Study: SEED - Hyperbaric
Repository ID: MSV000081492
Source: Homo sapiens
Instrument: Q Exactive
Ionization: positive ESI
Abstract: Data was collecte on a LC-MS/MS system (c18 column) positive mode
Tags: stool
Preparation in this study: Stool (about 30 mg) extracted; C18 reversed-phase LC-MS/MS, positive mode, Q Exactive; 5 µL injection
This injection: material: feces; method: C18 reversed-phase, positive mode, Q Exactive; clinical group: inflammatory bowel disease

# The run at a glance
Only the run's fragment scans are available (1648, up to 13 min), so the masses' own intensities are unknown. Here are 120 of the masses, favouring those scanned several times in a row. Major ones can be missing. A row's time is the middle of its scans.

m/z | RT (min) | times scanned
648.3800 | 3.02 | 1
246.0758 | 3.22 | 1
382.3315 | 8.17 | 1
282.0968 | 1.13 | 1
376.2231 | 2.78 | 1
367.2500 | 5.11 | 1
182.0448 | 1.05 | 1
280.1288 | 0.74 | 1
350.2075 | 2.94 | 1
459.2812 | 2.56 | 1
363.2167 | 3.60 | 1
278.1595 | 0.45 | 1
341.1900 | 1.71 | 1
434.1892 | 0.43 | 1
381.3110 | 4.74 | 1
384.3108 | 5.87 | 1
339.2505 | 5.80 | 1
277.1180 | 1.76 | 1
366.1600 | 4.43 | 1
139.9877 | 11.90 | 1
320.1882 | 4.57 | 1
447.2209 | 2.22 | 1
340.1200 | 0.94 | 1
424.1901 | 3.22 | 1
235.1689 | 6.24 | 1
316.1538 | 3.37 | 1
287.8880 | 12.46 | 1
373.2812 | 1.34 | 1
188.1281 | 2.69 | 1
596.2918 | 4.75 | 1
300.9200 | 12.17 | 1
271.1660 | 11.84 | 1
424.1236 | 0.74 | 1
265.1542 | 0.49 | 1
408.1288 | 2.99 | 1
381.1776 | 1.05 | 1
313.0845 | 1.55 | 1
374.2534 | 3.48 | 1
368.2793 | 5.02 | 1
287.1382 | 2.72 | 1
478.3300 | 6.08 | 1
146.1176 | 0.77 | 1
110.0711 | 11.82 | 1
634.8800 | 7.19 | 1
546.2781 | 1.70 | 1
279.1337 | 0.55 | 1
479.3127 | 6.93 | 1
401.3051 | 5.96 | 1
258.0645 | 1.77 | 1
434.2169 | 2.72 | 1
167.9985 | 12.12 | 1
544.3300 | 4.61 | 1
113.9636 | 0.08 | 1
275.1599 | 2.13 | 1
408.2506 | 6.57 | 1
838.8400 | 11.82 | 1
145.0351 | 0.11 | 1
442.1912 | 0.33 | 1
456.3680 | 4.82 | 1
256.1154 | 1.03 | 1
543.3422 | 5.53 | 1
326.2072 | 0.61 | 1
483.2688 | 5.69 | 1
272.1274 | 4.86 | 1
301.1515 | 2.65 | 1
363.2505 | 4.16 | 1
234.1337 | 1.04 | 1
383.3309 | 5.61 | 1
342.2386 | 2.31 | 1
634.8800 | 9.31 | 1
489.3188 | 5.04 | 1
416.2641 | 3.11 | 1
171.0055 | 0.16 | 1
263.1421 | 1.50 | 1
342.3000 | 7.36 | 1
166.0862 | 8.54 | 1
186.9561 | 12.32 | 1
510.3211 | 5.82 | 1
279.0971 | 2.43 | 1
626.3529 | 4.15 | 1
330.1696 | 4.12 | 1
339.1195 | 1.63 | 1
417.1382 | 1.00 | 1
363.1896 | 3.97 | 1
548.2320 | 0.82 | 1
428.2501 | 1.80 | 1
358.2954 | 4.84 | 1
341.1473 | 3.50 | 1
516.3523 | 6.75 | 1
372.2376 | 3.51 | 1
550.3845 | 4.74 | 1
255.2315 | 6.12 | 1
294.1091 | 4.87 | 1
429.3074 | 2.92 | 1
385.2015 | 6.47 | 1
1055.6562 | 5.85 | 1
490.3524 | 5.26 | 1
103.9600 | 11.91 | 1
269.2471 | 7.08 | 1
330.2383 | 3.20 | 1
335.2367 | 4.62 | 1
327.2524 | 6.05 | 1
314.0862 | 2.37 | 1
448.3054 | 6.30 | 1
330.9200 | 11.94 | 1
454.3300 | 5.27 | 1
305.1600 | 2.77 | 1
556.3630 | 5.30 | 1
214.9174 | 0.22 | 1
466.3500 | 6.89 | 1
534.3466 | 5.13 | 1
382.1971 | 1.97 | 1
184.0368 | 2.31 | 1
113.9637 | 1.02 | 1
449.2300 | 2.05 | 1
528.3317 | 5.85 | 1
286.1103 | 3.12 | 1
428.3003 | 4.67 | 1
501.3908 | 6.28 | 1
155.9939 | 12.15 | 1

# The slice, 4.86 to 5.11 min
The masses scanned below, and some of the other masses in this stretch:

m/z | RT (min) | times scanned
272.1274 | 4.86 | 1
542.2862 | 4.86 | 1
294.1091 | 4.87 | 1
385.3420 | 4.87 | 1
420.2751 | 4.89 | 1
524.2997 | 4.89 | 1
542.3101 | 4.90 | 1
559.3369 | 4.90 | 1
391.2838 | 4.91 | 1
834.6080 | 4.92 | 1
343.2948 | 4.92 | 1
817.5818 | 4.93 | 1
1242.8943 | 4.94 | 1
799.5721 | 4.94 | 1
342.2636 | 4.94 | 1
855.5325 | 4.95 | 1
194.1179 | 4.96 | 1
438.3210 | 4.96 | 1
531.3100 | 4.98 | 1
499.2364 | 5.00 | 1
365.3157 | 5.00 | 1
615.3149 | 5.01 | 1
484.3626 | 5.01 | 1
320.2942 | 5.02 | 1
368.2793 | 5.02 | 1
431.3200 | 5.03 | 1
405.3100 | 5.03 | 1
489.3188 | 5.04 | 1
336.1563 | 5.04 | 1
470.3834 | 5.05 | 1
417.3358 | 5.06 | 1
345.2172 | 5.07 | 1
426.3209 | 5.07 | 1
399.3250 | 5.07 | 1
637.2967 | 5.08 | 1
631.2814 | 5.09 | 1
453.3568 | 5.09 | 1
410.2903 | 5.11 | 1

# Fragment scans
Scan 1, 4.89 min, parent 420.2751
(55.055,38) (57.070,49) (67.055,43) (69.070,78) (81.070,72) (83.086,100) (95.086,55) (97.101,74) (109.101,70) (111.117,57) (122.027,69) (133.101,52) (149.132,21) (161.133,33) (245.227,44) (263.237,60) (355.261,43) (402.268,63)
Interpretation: C21H42NO5S+; most likely C21H41NO5S as [M+H]+. No structure assigned. Confidence 0.97.
Peak formulas, by exact mass: 402.268 C21H40NO4S+ (H2O lost); 263.237 C18H31O+; 245.227 C18H29+; 161.133 C12H17+; 149.132 C11H17+; 133.101 C10H13+; 122.027 C3H8NO2S+; 111.117 C8H15+; 109.101 C8H13+; 97.101 C7H13+; 95.086 C7H11+; 83.086 C6H11+; 81.070 C6H9+; 69.070 C5H9+; 67.055 C5H7+; 57.070 C4H9+; 55.055 C4H7+

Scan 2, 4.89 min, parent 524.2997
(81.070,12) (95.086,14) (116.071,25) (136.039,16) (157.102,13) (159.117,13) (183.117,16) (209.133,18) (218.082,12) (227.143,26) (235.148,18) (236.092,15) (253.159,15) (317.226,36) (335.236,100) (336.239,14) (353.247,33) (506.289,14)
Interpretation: Best ion formula, uncertain: C31H42NO6+. Confidence 0.77.
Peak formulas, by exact mass: 506.289 C31H40NO5+ (H2O lost); 353.247 C24H33O2+; 335.236 C24H31O+; 317.226 C24H29+; 253.159 C18H21O+; 236.092 C12H14NO4+; 235.148 C18H19+; 227.143 C16H19O+; 218.082 C12H12NO3+; 209.133 C16H17+; 183.117 C14H15+; 159.117 C12H15+; 157.102 C12H13+; 136.039 C7H6NO2+; 116.071 C5H10NO2+; 95.086 C7H11+; 81.070 C6H9+

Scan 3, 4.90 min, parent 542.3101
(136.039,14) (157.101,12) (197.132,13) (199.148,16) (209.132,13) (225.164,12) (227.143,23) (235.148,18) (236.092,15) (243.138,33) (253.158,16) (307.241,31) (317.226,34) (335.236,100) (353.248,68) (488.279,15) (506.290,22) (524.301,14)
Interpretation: The ion is C31H44NO7+. Another ion of the same compound would help confirm this. Confidence 0.93.
Peak formulas, by exact mass: 524.301 C31H42NO6+ (H2O lost); 506.290 C31H40NO5+ (2 H2O lost); 488.279 C31H38NO4+ (3 H2O lost); 353.248 C24H33O2+; 335.236 C24H31O+; 317.226 C24H29+; 307.241 C23H31+; 253.158 C18H21O+; 243.138 C16H19O2+; 236.092 C12H14NO4+; 235.148 C18H19+; 227.143 C16H19O+; 225.164 C17H21+; 209.132 C16H17+; 199.148 C15H19+; 197.132 C15H17+; 157.101 C12H13+; 136.039 C7H6NO2+

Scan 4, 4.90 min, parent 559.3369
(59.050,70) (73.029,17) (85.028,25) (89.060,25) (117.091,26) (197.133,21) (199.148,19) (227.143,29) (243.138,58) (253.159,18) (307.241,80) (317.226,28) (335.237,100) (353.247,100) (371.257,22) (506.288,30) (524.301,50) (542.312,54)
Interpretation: C31H47N2O7+; most likely C31H43NO7 as [M+NH4]+. No structure assigned. Confidence 0.90. Likely class: Steroids and steroid derivatives.
Candidates for C31H43NO7 [M+NH4]+, with the chance of each: CC(CCC(=O)Nc1ccc(O)c(C(=O)O)c1)C1CCC2C3C(=O)CC4CC(O)CCC4(C)C3CC(O)C12C (in silico), p=0.20; not listed, p=0.80
Peak formulas, by exact mass: 542.312 C31H44NO7+ (NH3 lost); 524.301 C31H42NO6+ (H2O + NH3 lost); 506.288 C31H40NO5+ (2 H2O + NH3 lost); 371.257 C24H35O3+; 353.247 C24H33O2+; 335.237 C24H31O+; 317.226 C24H29+; 307.241 C23H31+; 253.159 C18H21O+; 243.138 C16H19O2+; 227.143 C16H19O+; 199.148 C15H19+; 197.133 C15H17+; 117.091 C6H13O2+; 85.028 C4H5O2+; 73.029 C3H5O2+; 59.050 C3H7O+

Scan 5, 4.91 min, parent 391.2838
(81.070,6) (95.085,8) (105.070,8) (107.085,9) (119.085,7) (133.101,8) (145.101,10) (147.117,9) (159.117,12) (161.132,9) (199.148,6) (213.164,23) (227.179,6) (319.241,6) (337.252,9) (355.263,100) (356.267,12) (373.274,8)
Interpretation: [M+H-H2O]+, C24H40O5, CC(CCC(=O)O)C1CCC2C3C(O)CC4CC(O)CCC4(C)C3CC(O)C12C, cholic acid [level 2] Alternative with the same formula: 1,3,12-Trihydroxycholan-24-oic acid (CC(CCC(=O)O)C1CCC2C3CCC4CC(O)CC(O)C4(C)C3CC(O)C12C).
Peak formulas, by exact mass: 355.263 C24H35O2+ (2 H2O lost); 337.252 C24H33O+ (3 H2O lost); 319.241 C24H31+; 227.179 C17H23+; 213.164 C16H21+; 199.148 C15H19+; 161.132 C12H17+; 159.117 C12H15+; 147.117 C11H15+; 145.101 C11H13+; 133.101 C10H13+; 119.085 C9H11+; 107.085 C8H11+; 105.070 C8H9+; 95.085 C7H11+

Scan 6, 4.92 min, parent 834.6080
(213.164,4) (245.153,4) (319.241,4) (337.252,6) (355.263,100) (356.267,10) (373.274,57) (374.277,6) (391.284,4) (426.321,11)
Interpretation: The ion is C48H84NO10+. Confidence 0.95.
Peak formulas, by exact mass: 426.321 C24H44NO5+; 373.274 C24H37O3+; 355.263 C24H35O2+; 337.252 C24H33O+; 319.241 C24H31+; 245.153 C16H21O2+

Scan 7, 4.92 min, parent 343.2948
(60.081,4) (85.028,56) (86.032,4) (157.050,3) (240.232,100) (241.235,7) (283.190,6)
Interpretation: The ion is C19H39N2O3+. This scan alone may not settle the call. Confidence 0.91.
Peak formulas, by exact mass: 240.232 C15H30NO+; 85.028 C4H5O2+

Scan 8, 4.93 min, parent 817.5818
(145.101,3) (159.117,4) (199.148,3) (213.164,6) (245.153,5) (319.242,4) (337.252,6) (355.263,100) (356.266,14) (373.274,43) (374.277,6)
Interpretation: The ion is C48H81O10+. Confidence 1.00.
Peak formulas, by exact mass: 373.274 C24H37O3+; 355.263 C24H35O2+; 337.252 C24H33O+; 319.242 C24H31+; 245.153 C16H21O2+; 213.164 C16H21+; 159.117 C12H15+

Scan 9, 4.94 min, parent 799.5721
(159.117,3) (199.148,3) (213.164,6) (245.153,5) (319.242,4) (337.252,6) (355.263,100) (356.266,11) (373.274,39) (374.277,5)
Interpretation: Best ion formula, uncertain: C48H79O9+. Another ion of the same compound would help confirm this. Confidence 0.64.
Peak formulas, by exact mass: 373.274 C24H37O3+; 355.263 C24H35O2+; 337.252 C24H33O+; 319.242 C24H31+; 245.153 C16H21O2+; 213.164 C16H21+

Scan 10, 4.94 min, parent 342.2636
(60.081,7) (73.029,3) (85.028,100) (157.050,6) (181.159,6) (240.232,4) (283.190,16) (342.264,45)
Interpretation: acylcarnitine; CAR 12:1; C19H35NO4; [M+H]+. The chain is known only by its carbons and double bonds.
Peak formulas, by exact mass: 342.264 precursor; 283.190 C16H27O4+ (C3H9N lost); 181.159 C12H21O+; 157.050 C7H9O4+; 85.028 C4H5O2+; 60.081 C3H10N+

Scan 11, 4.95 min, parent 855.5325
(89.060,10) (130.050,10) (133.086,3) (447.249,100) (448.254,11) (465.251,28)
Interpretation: Small ions: 130.050 C5H8NO3+, 89.060 C4H9O2+.

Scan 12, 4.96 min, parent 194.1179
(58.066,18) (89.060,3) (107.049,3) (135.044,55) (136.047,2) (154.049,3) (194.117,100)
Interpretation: [M]+ of C11H16NO2; best candidate, uncertain: (4-carboxyphenyl)methyl-trimethylazanium, C[N+](C)(C)Cc1ccc(C(=O)O)cc1. Confidence 0.58.
Candidates for C11H16NO2 [M]+, with the chance of each: (4-carboxyphenyl)methyl-trimethylazanium, C[N+](C)(C)Cc1ccc(C(=O)O)cc1, p=0.58; (3-carboxyphenyl)methyl-trimethylazanium, C[N+](C)(C)Cc1cccc(C(=O)O)c1, p=0.06; not listed, p=0.36
Peak formulas, by exact mass: 194.117 precursor; 135.044 C8H7O2+ (C3H9N lost); 107.049 C7H7O+ (C4H9NO lost); 58.066 C3H8N+

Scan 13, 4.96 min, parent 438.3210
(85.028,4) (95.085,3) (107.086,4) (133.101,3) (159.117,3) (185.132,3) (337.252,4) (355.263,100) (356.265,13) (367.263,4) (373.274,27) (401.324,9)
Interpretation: Best ion formula, uncertain: C25H44NO5+. Confidence 0.59.
Peak formulas, by exact mass: 373.274 C24H37O3+; 367.263 C25H35O2+; 355.263 C24H35O2+

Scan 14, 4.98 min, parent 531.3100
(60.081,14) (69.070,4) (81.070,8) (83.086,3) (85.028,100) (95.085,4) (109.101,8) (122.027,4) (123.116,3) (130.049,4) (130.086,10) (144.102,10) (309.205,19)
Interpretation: Small ions: 144.102 C7H14NO2+, 130.086 C6H12NO2+, 109.101 C8H13+, 85.028 C4H5O2+, 81.070 C6H9+, 60.081 C3H10N+. Possible markers: 85.028 (the acylcarnitine marker). Tentative formulas, best first: C26H47N2O7S+ 0.38.

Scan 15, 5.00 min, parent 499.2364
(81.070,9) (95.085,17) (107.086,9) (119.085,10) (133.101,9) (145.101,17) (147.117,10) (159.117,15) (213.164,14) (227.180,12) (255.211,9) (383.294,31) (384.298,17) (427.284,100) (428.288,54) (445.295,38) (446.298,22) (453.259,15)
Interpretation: Small ions: 159.117 C12H15+, 147.117 C11H15+, 145.101 C11H13+, 133.101 C10H13+, 119.085 C9H11+, 107.086 C8H11+, 95.085 C7H11+, 81.070 C6H9+.

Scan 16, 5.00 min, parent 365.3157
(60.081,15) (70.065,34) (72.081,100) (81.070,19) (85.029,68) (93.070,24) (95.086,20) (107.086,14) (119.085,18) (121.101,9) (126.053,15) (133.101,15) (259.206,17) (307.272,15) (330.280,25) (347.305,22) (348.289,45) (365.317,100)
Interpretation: A weak lead: FA 18:3;O amide of putrescine, C22H40N2O2, [M+H]+. Confidence 0.80.
Peak formulas, by exact mass: 365.317 precursor; 348.289 C22H38NO2+ (NH3 lost); 347.305 C22H39N2O+ (H2O lost); 330.280 C22H36NO+ (H2O + NH3 lost); 133.101 C10H13+; 121.101 C9H13+; 119.085 C9H11+; 107.086 C8H11+; 95.086 C7H11+; 93.070 C7H9+; 85.029 C4H5O2+; 81.070 C6H9+; 72.081 C4H10N+; 70.065 C4H8N+; 60.081 C3H10N+

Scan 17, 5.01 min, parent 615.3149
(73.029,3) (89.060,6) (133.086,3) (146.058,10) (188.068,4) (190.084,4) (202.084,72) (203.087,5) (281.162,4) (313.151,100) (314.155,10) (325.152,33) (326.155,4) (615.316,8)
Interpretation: Likely Urobilinogen, CCC1=C(C)C(Cc2[nH]c(Cc3[nH]c(CC4NC(=O)C(C)=C4CC)c(C)c3CCC(=O)O)c(CCC(=O)O)c2C)NC1=O (C33H44N4O6, [M+Na]+). Confidence 0.73.
Candidates for C33H44N4O6 [M+Na]+, with the chance of each: Urobilinogen, CCC1=C(C)C(Cc2[nH]c(Cc3[nH]c(CC4NC(=O)C(C)=C4CC)c(C)c3CCC(=O)O)c(CCC(=O)O)c2C)NC1=O, p=0.73; CCC1=C(C)C(Cc2[nH]c(Cc3[nH]c(CC4NC(=O)C(CC)=C4C)c(C)c3CCC(=O)O)c(CCC(=O)O)c2C)NC1=O, p=0.08; not listed, p=0.19
Peak formulas, by exact mass: 615.316 precursor; 281.162 C16H22N2NaO+; 202.084 C10H13NNaO2+; 190.084 C9H13NNaO2+; 146.058 C7H9NNaO+

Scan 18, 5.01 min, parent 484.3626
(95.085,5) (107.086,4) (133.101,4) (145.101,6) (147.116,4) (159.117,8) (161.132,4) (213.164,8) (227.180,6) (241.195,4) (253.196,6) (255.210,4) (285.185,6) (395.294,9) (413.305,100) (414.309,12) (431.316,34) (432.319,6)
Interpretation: C27H50NO6+; most likely C27H46O6 as [M+NH4]+. No structure assigned. Confidence 0.90. Likely class: Steroids and steroid derivatives.
Candidates for C27H46O6 [M+NH4]+, with the chance of each: CC(CCC(O)C(C)C(=O)O)C1CCC2C3C(O)CC4CC(O)CCC4(C)C3CC(O)C12C, p=0.24; CC(CCCC(CO)C(=O)O)C1CCC2C3C(O)CC4CC(O)CCC4(C)C3CC(O)C12C, p=0.13; CC(CC(O)CC(C)C1CCC2C3C(O)CC4CC(O)CCC4(C)C3CC(O)C12C)C(=O)O, p=0.04; CC(CCCC(C)C1CCC2C3C(O)CC4CC(O)C(O)CC4(C)C3CC(O)C12C)C(=O)O, p=0.03; not listed, p=0.56
Peak formulas, by exact mass: 431.316 C27H43O4+ (2 H2O + NH3 lost); 413.305 C27H41O3+; 395.294 C27H39O2+; 253.196 C19H25+; 241.195 C18H25+; 227.180 C17H23+; 213.164 C16H21+; 161.132 C12H17+; 159.117 C12H15+; 147.116 C11H15+; 145.101 C11H13+; 95.085 C7H11+

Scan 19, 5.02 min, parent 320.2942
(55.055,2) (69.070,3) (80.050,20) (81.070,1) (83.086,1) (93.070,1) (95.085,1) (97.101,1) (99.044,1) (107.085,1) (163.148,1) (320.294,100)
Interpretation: C21H38NO+; most likely C21H38NO as [M]+. No structure assigned. Confidence 0.84. Likely class: Pyridines and derivatives.
Candidates for C21H38NO [M]+, with the chance of each: 16-pyridin-1-ium-1-ylhexadecan-1-ol, OCCCCCCCCCCCCCCCC[n+]1ccccc1, p=0.16; not listed, p=0.84
Peak formulas, by exact mass: 320.294 precursor; 163.148 C12H19+; 97.101 C7H13+; 83.086 C6H11+; 81.070 C6H9+; 80.050 C5H6N+; 69.070 C5H9+; 55.055 C4H7+

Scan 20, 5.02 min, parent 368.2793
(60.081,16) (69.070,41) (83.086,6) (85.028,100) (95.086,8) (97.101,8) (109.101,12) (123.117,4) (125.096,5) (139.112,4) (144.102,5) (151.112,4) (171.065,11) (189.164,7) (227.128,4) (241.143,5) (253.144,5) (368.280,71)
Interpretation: CAR 14:2, C21H37NO4, [M+H]+; acylcarnitine by its class-specific fragments.
Peak formulas, by exact mass: 368.280 precursor; 253.144 C14H21O4+; 241.143 C13H21O4+; 227.128 C12H19O4+; 189.164 C14H21+; 171.065 C8H11O4+; 151.112 C10H15O+; 144.102 C7H14NO2+; 139.112 C9H15O+; 125.096 C8H13O+; 123.117 C9H15+; 109.101 C8H13+; 97.101 C7H13+; 95.086 C7H11+; 85.028 C4H5O2+; 83.086 C6H11+; 69.070 C5H9+; 60.081 C3H10N+

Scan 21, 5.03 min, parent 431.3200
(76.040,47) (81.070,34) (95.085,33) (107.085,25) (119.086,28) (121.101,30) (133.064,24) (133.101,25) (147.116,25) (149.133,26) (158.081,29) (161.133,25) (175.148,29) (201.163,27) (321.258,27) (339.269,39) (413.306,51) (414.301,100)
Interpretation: Small ions: 161.133 C12H17+, 158.081 C7H12NO3+, 149.133 C11H17+, 133.101 C10H13+, 121.101 C9H13+, 119.086 C9H11+, 107.085 C8H11+, 95.085 C7H11+, 81.070 C6H9+, 76.040 C2H6NO2+.

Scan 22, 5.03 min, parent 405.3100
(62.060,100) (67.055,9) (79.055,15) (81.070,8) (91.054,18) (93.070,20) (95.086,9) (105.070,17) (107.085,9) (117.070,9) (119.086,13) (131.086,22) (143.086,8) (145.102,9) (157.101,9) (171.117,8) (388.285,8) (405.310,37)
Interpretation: Best ion formula, uncertain: C24H41N2O3+. Confidence 0.87.
Peak formulas, by exact mass: 405.310 precursor; 388.285 C24H38NO3+ (NH3 lost); 171.117 C13H15+; 157.101 C12H13+; 145.102 C11H13+; 143.086 C11H11+; 131.086 C10H11+; 119.086 C9H11+; 117.070 C9H9+; 107.085 C8H11+; 105.070 C8H9+; 95.086 C7H11+; 93.070 C7H9+; 91.054 C7H7+; 81.070 C6H9+; 79.055 C6H7+; 67.055 C5H7+; 62.060 C2H8NO+

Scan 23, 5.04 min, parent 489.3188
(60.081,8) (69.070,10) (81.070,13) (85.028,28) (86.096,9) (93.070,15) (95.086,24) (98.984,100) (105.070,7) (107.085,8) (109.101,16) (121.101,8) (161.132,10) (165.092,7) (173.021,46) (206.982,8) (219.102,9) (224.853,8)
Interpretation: Comes out with scan 18, and together they fit one molecule, C27H46O6, as [M+NH4]+ there and [M+Na]+ here. That would make the ion C27H46NaO6+.
Peak formulas, by exact mass: 219.102 C13H15O3+; 173.021 C8H6NaO3+; 165.092 C10H13O2+; 161.132 C12H17+; 121.101 C9H13+; 109.101 C8H13+; 107.085 C8H11+; 105.070 C8H9+; 95.086 C7H11+; 93.070 C7H9+; 85.028 C4H5O2+; 81.070 C6H9+; 69.070 C5H9+

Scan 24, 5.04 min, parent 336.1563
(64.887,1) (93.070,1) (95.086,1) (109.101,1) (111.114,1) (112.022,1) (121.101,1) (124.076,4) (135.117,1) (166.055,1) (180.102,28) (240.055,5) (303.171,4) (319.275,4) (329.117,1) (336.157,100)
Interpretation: C19H23NNaO3+; most likely C19H23NO3 as [M+Na]+. No structure assigned. Another ion of the same compound would help confirm this. Confidence 0.85.
Peak formulas, by exact mass: 336.157 precursor; 180.102 C10H14NO2+; 124.076 C7H10NO+; 121.101 C9H13+; 109.101 C8H13+; 95.086 C7H11+

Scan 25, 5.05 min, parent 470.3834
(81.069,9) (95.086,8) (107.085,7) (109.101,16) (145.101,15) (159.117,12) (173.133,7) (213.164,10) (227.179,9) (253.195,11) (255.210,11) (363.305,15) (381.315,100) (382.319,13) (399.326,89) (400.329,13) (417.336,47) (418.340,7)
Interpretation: C27H52NO5+; most likely C27H48O5 as [M+NH4]+. No structure assigned. Confidence 0.99.
Candidates for C27H48O5 [M+NH4]+, with the chance of each: 5beta-Bufol, CC(CCCC(C)(O)CO)C1CCC2C3C(O)CC4CC(O)CCC4(C)C3CC(O)C12C, p=0.14; 5b-Cholestane-3a,7a,12a,24,25-pentol, CC(CCC(O)C(C)(C)O)C1CCC2C3C(O)CC4CC(O)CCC4(C)C3CC(O)C12C, p=0.08; 5b-Cholestane-3a,7a,12a,23R,25-pentol, CC(CC(O)CC(C)(C)O)C1CCC2C3C(O)CC4CC(O)CCC4(C)C3CC(O)C12C, p=0.05; 5beta-cholestane-3alpha,7alpha,12alpha,24,26-pentol, CC(CO)C(O)CCC(C)C1CCC2C3C(O)CC4CC(O)CCC4(C)C3CC(O)C12C, p=0.04; not listed, p=0.69
Peak formulas, by exact mass: 417.336 C27H45O3+ (2 H2O + NH3 lost); 399.326 C27H43O2+; 381.315 C27H41O+; 255.210 C19H27+; 253.195 C19H25+; 227.179 C17H23+; 213.164 C16H21+; 173.133 C13H17+; 159.117 C12H15+; 145.101 C11H13+; 109.101 C8H13+; 107.085 C8H11+; 95.086 C7H11+; 81.069 C6H9+

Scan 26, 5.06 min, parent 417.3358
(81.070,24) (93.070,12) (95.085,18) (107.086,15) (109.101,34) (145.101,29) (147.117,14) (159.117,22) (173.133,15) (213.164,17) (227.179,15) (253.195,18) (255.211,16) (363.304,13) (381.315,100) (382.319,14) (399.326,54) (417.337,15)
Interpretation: Comes out with scan 25, and the two masses fit one molecule, C27H48O5, as [M+NH4]+ there and [M+H-2H2O]+ here. So this ion is probably C27H45O3+.
Peak formulas, by exact mass: 417.337 precursor; 399.326 C27H43O2+ (H2O lost); 381.315 C27H41O+ (2 H2O lost); 363.304 C27H39+ (3 H2O lost); 255.211 C19H27+; 227.179 C17H23+; 213.164 C16H21+; 173.133 C13H17+; 159.117 C12H15+; 147.117 C11H15+; 145.101 C11H13+; 109.101 C8H13+; 107.086 C8H11+; 95.085 C7H11+; 93.070 C7H9+; 81.070 C6H9+

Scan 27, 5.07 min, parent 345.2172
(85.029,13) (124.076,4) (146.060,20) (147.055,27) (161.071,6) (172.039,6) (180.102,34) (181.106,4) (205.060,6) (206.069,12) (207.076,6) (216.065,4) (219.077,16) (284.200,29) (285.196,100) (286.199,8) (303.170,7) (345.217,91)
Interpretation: C20H29N2O3+; most likely C20H28N2O3 as [M+H]+. No structure assigned. Confidence 0.84.
Peak formulas, by exact mass: 345.217 precursor; 303.170 C17H23N2O3+ (C3H6 lost); 285.196 C18H25N2O+ (C2H4O2 lost); 284.200 C19H26NO+ (CH3NO2 lost); 219.077 C11H11N2O3+; 216.065 C12H10NO3+; 207.076 C10H11N2O3+; 206.069 C10H10N2O3+•; 205.060 C10H9N2O3+; 180.102 C10H14NO2+; 172.039 C10H6NO2+; 161.071 C9H9N2O+; 147.055 C8H7N2O+; 146.060 C9H8NO+; 124.076 C7H10NO+; 85.029 C4H5O2+

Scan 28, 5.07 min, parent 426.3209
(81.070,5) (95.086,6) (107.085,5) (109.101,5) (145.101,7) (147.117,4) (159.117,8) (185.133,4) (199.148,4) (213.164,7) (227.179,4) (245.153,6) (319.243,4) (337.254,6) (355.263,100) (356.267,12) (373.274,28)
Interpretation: Likely Muricholic acid, CC(CCC(=O)O)C1CCC2C3C(O)C(O)C4CC(O)CCC4(C)C3CCC12C (C24H40O5, [M+NH4]+). Confidence 0.71.
Candidates for C24H40O5 [M+NH4]+, with the chance of each: Muricholic acid, CC(CCC(=O)O)C1CCC2C3C(O)C(O)C4CC(O)CCC4(C)C3CCC12C, p=0.71; CC(CCC(=O)O)C1CCC2C3C(O)CC4CC(O)CCC4(C)C3C(O)CC12C, p=0.05; not listed, p=0.24
Peak formulas, by exact mass: 373.274 C24H37O3+ (2 H2O + NH3 lost); 355.263 C24H35O2+; 337.254 C24H33O+; 213.164 C16H21+; 159.117 C12H15+; 147.117 C11H15+; 145.101 C11H13+; 109.101 C8H13+; 107.085 C8H11+; 95.086 C7H11+; 81.070 C6H9+

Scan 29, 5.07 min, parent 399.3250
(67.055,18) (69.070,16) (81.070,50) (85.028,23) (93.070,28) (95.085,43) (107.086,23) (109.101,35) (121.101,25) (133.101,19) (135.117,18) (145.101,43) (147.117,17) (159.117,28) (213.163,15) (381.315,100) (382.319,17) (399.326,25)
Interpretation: The ion is C27H43O2+. Confidence 1.00.
Peak formulas, by exact mass: 399.326 precursor; 381.315 C27H41O+ (H2O lost); 213.163 C16H21+; 159.117 C12H15+; 147.117 C11H15+; 145.101 C11H13+; 135.117 C10H15+; 133.101 C10H13+; 121.101 C9H13+; 109.101 C8H13+; 107.086 C8H11+; 95.085 C7H11+; 93.070 C7H9+; 85.028 C4H5O2+; 81.070 C6H9+; 69.070 C5H9+; 67.055 C5H7+

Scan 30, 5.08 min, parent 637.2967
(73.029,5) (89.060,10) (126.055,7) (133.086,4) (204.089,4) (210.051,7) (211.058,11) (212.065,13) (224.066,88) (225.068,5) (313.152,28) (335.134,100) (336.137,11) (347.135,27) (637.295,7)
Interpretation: Comes out with scan 17, and together they fit one molecule, C33H44N4O6, as [M+Na]+ there and [M+2Na-H]+ here. Without that clue: Small ions: 126.055 C6H8NO2+, 89.060 C4H9O2+.

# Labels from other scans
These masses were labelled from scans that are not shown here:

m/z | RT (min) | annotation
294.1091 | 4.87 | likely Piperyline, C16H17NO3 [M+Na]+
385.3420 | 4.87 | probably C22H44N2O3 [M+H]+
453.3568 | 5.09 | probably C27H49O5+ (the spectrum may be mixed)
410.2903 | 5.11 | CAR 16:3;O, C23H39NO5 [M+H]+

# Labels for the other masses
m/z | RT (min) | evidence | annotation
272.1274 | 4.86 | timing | probably [M+H]+ of the molecule that gives 294.1091 (likely Piperyline)
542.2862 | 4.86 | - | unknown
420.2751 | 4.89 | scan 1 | probably C21H41NO5S [M+H]+
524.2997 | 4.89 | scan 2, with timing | probably [M+H-H2O]+ of the molecule that gives 559.3369 (C31H43NO7)
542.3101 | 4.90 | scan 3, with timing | probably [M+H]+ of the molecule that gives 559.3369 (C31H43NO7)
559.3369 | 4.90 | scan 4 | probably C31H43NO7 [M+NH4]+
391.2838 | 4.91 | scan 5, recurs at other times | putatively cholic acid or an isomer, C24H40O5 [M+H-H2O]+ (perhaps background, or a peak's tail)
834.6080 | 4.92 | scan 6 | C48H84NO10+
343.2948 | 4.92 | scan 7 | probably C19H39N2O3+
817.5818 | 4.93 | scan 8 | C48H81O10+
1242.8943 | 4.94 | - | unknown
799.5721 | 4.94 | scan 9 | tentatively C48H79O9+
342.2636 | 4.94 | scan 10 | CAR 12:1, C19H35NO4 [M+H]+
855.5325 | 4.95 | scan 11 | unknown
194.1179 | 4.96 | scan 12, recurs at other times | tentatively (4-carboxyphenyl)methyl-trimethylazanium, C11H16NO2 [M]+, usually a lab contaminant (perhaps background, or a peak's tail)
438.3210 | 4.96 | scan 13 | tentatively C25H44NO5+
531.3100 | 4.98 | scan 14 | unknown
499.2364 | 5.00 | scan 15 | unknown
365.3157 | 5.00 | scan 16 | tentatively FA 18:3;O amide of putrescine, C22H40N2O2 [M+H]+
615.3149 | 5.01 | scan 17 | likely Urobilinogen, C33H44N4O6 [M+Na]+
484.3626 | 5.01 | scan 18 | probably C27H46O6 [M+NH4]+
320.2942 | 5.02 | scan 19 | probably C21H38NO [M]+
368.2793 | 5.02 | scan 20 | CAR 14:2, C21H37NO4 [M+H]+
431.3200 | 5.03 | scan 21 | unknown
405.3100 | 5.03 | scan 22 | tentatively C24H41N2O3+
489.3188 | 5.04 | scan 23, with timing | probably [M+Na]+ of the molecule that gives 484.3626 (C27H46O6)
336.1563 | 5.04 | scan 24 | probably C19H23NO3 [M+Na]+
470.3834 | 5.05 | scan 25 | probably C27H48O5 [M+NH4]+
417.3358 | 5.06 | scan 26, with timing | probably [M+H-2H2O]+ of the molecule that gives 470.3834 (C27H48O5)
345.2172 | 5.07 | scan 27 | probably C20H28N2O3 [M+H]+
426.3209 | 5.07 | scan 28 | likely Muricholic acid, C24H40O5 [M+NH4]+
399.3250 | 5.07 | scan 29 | C27H43O2+
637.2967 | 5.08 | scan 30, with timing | probably [M+2Na-H]+ of the molecule that gives 615.3149 (likely Urobilinogen)
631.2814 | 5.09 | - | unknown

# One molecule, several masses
- At 4.87 min, 2 masses probably come from one molecule, likely Piperyline (C16H17NO3): 294.1091 [M+Na]+ and 272.1274 [M+H]+.
- At 4.90 min, 3 masses probably come from one molecule, C31H43NO7: 559.3369 [M+NH4]+, 542.3101 [M+H]+ and 524.2997 [M+H-H2O]+.
- At 5.01 min, 2 masses probably come from one molecule, likely Urobilinogen (C33H44N4O6): 615.3149 [M+Na]+ and 637.2967 [M+2Na-H]+.
- At 5.01 min, 2 masses probably come from one molecule, C27H46O6: 484.3626 [M+NH4]+ and 489.3188 [M+Na]+.
- At 5.05 min, 2 masses probably come from one molecule, C27H48O5: 470.3834 [M+NH4]+ and 417.3358 [M+H-2H2O]+.